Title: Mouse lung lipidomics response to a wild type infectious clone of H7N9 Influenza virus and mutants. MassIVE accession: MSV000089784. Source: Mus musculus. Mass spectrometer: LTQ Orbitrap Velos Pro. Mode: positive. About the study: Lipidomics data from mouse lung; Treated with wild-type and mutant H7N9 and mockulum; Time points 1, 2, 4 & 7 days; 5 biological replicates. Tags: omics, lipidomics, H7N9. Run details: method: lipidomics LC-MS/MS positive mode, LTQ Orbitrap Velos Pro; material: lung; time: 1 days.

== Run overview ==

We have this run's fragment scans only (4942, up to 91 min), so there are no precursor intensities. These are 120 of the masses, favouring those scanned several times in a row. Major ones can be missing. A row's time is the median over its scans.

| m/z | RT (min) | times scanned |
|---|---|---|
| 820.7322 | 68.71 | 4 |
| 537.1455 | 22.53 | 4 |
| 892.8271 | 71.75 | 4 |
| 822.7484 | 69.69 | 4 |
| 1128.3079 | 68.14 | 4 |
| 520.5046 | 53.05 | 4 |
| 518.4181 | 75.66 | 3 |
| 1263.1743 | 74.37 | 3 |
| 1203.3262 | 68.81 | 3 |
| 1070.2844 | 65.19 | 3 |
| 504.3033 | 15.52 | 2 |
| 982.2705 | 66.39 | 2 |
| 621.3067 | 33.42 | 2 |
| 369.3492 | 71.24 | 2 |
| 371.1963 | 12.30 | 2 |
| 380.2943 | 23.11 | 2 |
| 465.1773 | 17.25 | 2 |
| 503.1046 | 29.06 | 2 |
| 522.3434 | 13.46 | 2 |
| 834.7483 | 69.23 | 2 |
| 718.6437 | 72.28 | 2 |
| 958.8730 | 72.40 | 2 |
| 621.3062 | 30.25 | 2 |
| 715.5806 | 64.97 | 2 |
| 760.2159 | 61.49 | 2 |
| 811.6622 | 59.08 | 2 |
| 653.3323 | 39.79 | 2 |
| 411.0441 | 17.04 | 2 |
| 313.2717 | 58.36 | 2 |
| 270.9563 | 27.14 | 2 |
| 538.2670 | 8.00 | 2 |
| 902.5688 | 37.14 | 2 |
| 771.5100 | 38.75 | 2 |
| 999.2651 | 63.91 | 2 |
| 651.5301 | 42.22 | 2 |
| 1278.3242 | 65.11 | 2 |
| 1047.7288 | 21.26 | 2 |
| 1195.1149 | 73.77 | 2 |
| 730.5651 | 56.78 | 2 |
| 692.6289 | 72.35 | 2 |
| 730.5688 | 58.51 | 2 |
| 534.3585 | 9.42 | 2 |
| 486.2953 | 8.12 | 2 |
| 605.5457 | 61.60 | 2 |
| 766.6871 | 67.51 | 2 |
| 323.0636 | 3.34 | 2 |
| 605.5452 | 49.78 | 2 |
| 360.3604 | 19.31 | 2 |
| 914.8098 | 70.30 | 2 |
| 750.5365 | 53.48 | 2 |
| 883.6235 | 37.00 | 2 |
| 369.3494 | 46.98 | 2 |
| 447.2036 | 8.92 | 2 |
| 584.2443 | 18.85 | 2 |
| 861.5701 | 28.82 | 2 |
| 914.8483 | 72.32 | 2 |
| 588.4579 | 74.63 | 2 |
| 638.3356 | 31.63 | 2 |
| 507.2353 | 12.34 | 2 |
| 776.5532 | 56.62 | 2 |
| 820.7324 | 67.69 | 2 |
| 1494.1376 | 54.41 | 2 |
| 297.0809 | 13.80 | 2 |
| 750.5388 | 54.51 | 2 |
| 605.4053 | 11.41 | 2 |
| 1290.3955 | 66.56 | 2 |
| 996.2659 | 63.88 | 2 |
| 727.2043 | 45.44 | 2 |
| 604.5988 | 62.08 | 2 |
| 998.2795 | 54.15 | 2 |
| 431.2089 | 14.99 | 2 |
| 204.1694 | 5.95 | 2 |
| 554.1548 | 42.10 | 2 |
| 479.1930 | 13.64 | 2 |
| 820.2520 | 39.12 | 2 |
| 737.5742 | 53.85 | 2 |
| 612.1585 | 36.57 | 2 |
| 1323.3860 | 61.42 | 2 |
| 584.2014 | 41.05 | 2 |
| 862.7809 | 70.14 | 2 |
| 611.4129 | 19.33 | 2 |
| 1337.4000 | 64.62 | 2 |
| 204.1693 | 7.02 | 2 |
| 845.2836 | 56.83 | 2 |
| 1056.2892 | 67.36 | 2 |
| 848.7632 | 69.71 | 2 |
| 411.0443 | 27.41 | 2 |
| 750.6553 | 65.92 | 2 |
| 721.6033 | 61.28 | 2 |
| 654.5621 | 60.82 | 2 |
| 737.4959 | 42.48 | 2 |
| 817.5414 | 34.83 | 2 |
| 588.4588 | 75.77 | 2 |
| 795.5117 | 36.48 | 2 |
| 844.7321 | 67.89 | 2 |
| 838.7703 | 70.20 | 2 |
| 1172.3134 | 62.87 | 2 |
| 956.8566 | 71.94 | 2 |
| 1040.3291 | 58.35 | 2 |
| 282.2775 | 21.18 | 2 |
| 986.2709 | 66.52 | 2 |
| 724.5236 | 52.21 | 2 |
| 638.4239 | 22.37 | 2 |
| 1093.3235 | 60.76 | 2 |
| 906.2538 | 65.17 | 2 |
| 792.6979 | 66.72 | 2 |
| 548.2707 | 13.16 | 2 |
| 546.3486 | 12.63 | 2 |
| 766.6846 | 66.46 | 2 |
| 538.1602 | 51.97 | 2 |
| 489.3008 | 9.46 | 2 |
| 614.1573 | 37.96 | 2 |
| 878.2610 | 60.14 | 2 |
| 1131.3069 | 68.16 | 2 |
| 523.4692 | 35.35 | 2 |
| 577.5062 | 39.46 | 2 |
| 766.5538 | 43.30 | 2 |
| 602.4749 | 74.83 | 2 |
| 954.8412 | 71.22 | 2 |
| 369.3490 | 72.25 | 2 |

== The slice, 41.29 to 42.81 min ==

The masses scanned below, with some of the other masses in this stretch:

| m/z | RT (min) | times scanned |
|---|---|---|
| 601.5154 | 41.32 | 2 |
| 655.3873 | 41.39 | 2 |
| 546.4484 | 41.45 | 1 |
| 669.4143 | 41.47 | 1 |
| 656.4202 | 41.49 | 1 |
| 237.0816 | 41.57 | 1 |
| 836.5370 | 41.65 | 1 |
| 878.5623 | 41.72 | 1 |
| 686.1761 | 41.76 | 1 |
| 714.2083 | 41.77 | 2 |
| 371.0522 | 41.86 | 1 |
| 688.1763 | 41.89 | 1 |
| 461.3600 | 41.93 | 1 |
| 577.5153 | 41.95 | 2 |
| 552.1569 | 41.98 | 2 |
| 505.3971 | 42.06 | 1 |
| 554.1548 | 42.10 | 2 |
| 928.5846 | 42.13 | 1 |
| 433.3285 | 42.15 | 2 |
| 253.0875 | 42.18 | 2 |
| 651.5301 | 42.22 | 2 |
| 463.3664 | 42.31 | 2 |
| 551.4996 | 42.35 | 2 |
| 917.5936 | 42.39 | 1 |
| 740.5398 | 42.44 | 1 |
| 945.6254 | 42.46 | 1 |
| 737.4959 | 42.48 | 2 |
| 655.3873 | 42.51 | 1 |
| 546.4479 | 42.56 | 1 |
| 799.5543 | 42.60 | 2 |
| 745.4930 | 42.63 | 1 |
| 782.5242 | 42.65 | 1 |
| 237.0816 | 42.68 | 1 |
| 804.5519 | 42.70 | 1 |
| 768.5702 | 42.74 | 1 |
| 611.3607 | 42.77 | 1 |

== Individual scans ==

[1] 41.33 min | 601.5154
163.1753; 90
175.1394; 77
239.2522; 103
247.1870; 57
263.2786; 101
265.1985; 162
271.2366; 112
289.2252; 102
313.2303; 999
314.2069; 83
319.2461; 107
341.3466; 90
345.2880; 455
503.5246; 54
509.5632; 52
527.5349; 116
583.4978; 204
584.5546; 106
Ion formula C39H69O4+; adduct and structure open. A better scan would help confirm this. Some main peaks are unassigned, so the spectrum may be mixed.

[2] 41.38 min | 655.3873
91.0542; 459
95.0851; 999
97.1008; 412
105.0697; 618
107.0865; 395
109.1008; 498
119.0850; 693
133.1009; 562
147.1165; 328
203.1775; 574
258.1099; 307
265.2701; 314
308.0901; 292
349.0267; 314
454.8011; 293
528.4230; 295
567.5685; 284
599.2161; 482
By mass alone: 147.1165 C11H15+, 133.1009 C10H13+, 119.0850 C9H11+, 109.1008 C8H13+, 105.0697 C8H9+, 97.1008 C7H13+, 95.0851 C7H11+, 91.0542 C7H7+. Commonly read as 91.0542 (benzyl or tropylium), though other structures fit.

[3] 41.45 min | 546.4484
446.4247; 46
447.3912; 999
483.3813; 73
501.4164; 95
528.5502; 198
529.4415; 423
Best ion formula, uncertain: C34H60NO4+. A better scan would help confirm this. Some main peaks are unassigned, so the spectrum may be mixed.

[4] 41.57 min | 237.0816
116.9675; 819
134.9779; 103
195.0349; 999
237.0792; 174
Likely inorganic or metal-containing ion.

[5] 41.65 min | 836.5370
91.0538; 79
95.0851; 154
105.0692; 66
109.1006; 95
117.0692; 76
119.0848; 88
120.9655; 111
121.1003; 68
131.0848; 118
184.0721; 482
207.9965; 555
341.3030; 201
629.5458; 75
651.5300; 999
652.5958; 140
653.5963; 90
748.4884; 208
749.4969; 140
Ion formula C46H79NO10P+; adduct and structure open. Class: Glycerophospholipids.
Assigned peaks:
  91.0538 C7H7+
  95.0851 C7H11+
  105.0692 C8H9+
  109.1006 C8H13+
  117.0692 C9H9+
  119.0848 C9H11+
  121.1003 C9H13+
  131.0848 C10H11+
  184.0721 C5H15NO4P+
  341.3030 C21H41O3+
  629.5458 C41H73O4+
  748.4884 C42H71NO8P+ (loss of C4H8O2)

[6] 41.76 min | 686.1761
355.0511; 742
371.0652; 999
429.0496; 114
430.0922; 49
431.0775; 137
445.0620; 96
Likely siloxane background ion. A better scan would help confirm this.

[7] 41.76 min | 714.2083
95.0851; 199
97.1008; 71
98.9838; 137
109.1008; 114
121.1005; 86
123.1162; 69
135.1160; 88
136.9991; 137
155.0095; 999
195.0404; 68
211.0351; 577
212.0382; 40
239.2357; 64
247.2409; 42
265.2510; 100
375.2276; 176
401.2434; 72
By mass alone: 135.1160 C10H15+, 123.1162 C9H15+, 121.1005 C9H13+, 109.1008 C8H13+, 97.1008 C7H13+, 95.0851 C7H11+.

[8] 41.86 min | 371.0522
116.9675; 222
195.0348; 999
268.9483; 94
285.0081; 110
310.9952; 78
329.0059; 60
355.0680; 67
Likely metal adduct ion.

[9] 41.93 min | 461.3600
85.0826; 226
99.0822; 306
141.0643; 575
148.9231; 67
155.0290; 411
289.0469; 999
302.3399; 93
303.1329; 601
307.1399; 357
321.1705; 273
Best ion formula, uncertain: C29H49O4+. This ion alone may not settle the call. Some main peaks are unassigned, so the spectrum may be mixed.

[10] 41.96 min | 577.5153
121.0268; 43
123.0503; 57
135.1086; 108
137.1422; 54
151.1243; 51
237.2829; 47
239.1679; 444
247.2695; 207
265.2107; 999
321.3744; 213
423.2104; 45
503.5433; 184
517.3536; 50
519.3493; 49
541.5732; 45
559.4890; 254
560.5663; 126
Best ion formula, uncertain: C37H69O4+.

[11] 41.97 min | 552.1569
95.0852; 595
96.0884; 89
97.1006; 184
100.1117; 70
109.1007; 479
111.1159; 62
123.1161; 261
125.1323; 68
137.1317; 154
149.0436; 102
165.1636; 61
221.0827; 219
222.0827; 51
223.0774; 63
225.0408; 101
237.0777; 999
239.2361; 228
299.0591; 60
By mass alone: 165.1636 C12H21+, 137.1317 C10H17+, 125.1323 C9H17+, 123.1161 C9H15+, 111.1159 C8H15+, 109.1007 C8H13+, 100.1117 C6H14N+, 97.1006 C7H13+, 95.0852 C7H11+.

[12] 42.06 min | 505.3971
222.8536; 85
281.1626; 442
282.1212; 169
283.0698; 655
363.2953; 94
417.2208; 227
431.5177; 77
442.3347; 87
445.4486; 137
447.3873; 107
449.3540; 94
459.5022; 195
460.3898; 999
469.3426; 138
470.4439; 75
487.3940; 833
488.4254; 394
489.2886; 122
Best ion formula, uncertain: C30H53N2O4+.

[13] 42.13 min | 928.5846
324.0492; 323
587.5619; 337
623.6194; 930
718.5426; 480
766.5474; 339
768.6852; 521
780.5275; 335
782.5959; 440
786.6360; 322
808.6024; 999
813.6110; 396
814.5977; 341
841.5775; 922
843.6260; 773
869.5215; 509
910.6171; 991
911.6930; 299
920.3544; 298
Best ion formula, uncertain: C49H87NO13P+. This ion alone may not settle the call.

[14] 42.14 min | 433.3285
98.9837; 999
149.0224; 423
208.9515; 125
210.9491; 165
Best ion formula, uncertain: C27H45O4+. Some main peaks are unassigned, so the spectrum may be mixed.

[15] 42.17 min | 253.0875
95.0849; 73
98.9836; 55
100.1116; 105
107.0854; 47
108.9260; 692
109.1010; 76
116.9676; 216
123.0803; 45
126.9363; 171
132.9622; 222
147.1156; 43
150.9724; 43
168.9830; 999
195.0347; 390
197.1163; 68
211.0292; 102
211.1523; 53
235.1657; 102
By mass alone: 109.1010 C8H13+, 95.0849 C7H11+.

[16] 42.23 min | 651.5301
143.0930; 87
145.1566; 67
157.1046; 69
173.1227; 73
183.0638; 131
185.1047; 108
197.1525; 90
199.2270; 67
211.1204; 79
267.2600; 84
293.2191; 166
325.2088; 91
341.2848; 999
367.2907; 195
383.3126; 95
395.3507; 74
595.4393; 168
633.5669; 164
Ion formula C43H71O4+; adduct and structure open. A better scan would help confirm this.

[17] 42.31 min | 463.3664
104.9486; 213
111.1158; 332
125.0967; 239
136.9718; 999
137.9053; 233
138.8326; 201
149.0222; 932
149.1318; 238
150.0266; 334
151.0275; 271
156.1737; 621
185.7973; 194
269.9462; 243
By mass alone: 156.1737 C10H22N+, 149.1318 C11H17+, 111.1158 C8H15+.

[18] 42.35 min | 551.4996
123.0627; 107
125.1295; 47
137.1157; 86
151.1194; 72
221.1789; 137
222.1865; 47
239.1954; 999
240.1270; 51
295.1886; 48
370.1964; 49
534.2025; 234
Ion formula C35H67O4+; adduct and structure open. A better scan would help confirm this.

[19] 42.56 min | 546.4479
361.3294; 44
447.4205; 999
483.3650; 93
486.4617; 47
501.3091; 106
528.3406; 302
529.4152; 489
Best ion formula, uncertain: C34H60NO4+. A better scan would help confirm this.

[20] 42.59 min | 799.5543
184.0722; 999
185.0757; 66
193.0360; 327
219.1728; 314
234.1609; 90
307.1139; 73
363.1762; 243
Best ion formula, uncertain: C43H80N2O9P+. This ion alone may not settle the call.
Assigned peaks:
  184.0722 C5H15NO4P+
  193.0360 C5H10N2O4P+
  219.1728 C15H23O+
  307.1139 C9H24O9P+
  363.1762 C13H32O9P+

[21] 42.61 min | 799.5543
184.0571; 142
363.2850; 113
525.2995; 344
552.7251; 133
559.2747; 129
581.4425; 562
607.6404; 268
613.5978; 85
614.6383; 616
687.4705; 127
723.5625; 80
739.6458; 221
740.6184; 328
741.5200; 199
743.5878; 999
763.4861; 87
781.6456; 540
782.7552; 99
Best ion formula, uncertain: C43H80N2O9P+. This ion alone may not settle the call. Some main peaks are unassigned, so the spectrum may be mixed.

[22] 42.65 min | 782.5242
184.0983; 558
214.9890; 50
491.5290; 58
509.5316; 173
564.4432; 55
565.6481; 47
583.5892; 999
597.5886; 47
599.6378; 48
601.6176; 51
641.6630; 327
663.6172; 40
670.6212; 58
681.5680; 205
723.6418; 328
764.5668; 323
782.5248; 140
Best ion formula, uncertain: C43H77NO9P+. A better scan would help confirm this.

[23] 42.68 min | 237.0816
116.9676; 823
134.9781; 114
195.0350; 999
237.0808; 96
Likely inorganic or metal-containing ion.

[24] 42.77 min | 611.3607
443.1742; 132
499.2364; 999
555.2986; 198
Best ion formula, uncertain: C40H52O3P+.
Candidates for C40H51O3P [M+H]+, with the chance of each:
  CC(C)(C)c1ccc(OP(Oc2ccc(-c3ccccc3)cc2)Oc2ccc(C(C)(C)C)cc2C(C)(C)C)c(C(C)(C)C)c1 (in silico), p=10%
  other, p=90%
Assigned peaks:
  443.1742 C28H28O3P+
  499.2364 C32H36O3P+
  555.2986 C36H44O3P+ (loss of C4H8)

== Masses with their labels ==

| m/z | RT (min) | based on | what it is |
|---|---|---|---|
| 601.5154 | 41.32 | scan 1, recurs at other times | probably C39H69O4+ (the spectrum may be mixed) (perhaps background, or a peak's tail) |
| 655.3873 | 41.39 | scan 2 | unlabelled |
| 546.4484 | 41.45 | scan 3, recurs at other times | tentatively C34H60NO4+ (the spectrum may be mixed) (perhaps background, or a peak's tail) |
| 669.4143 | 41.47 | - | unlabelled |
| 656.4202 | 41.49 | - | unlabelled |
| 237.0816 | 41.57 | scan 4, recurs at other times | probably an inorganic or metal-containing ion (perhaps background, or a peak's tail) |
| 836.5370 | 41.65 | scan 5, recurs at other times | C46H79NO10P+ (perhaps background, or a peak's tail) |
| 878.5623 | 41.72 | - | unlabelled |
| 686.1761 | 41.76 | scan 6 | probably a siloxane background ion |
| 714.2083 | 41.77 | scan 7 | unlabelled |
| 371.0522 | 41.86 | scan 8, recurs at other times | probably a metal adduct ion (perhaps background, or a peak's tail) |
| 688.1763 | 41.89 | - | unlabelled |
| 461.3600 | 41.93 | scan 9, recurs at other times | tentatively C29H49O4+ (the spectrum may be mixed) (perhaps background, or a peak's tail) |
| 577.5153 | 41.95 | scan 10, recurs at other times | tentatively C37H69O4+ (perhaps background, or a peak's tail) |
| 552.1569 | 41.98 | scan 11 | unlabelled |
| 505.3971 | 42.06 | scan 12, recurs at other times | tentatively C30H53N2O4+ (perhaps background, or a peak's tail) |
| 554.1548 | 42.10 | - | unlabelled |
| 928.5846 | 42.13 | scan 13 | tentatively C49H87NO13P+ |
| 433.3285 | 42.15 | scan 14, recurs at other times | tentatively C27H45O4+ (the spectrum may be mixed) (perhaps background, or a peak's tail) |
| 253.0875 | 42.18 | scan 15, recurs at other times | unlabelled (perhaps background, or a peak's tail) |
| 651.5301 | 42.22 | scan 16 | probably C43H71O4+ |
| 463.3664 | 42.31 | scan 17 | unlabelled |
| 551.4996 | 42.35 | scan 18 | probably C35H67O4+ |
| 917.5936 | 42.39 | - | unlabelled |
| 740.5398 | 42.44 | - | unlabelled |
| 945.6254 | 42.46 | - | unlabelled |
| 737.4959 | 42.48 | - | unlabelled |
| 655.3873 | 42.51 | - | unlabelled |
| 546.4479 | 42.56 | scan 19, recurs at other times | tentatively C34H60NO4+ (perhaps background, or a peak's tail) |
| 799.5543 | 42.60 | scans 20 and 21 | tentatively C43H80N2O9P+ |
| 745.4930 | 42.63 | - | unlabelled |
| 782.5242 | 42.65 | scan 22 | tentatively C43H77NO9P+ |
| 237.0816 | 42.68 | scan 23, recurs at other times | probably an inorganic or metal-containing ion (perhaps background, or a peak's tail) |
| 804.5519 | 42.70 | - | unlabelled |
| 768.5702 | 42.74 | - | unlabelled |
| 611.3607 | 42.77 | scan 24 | tentatively C40H52O3P+ |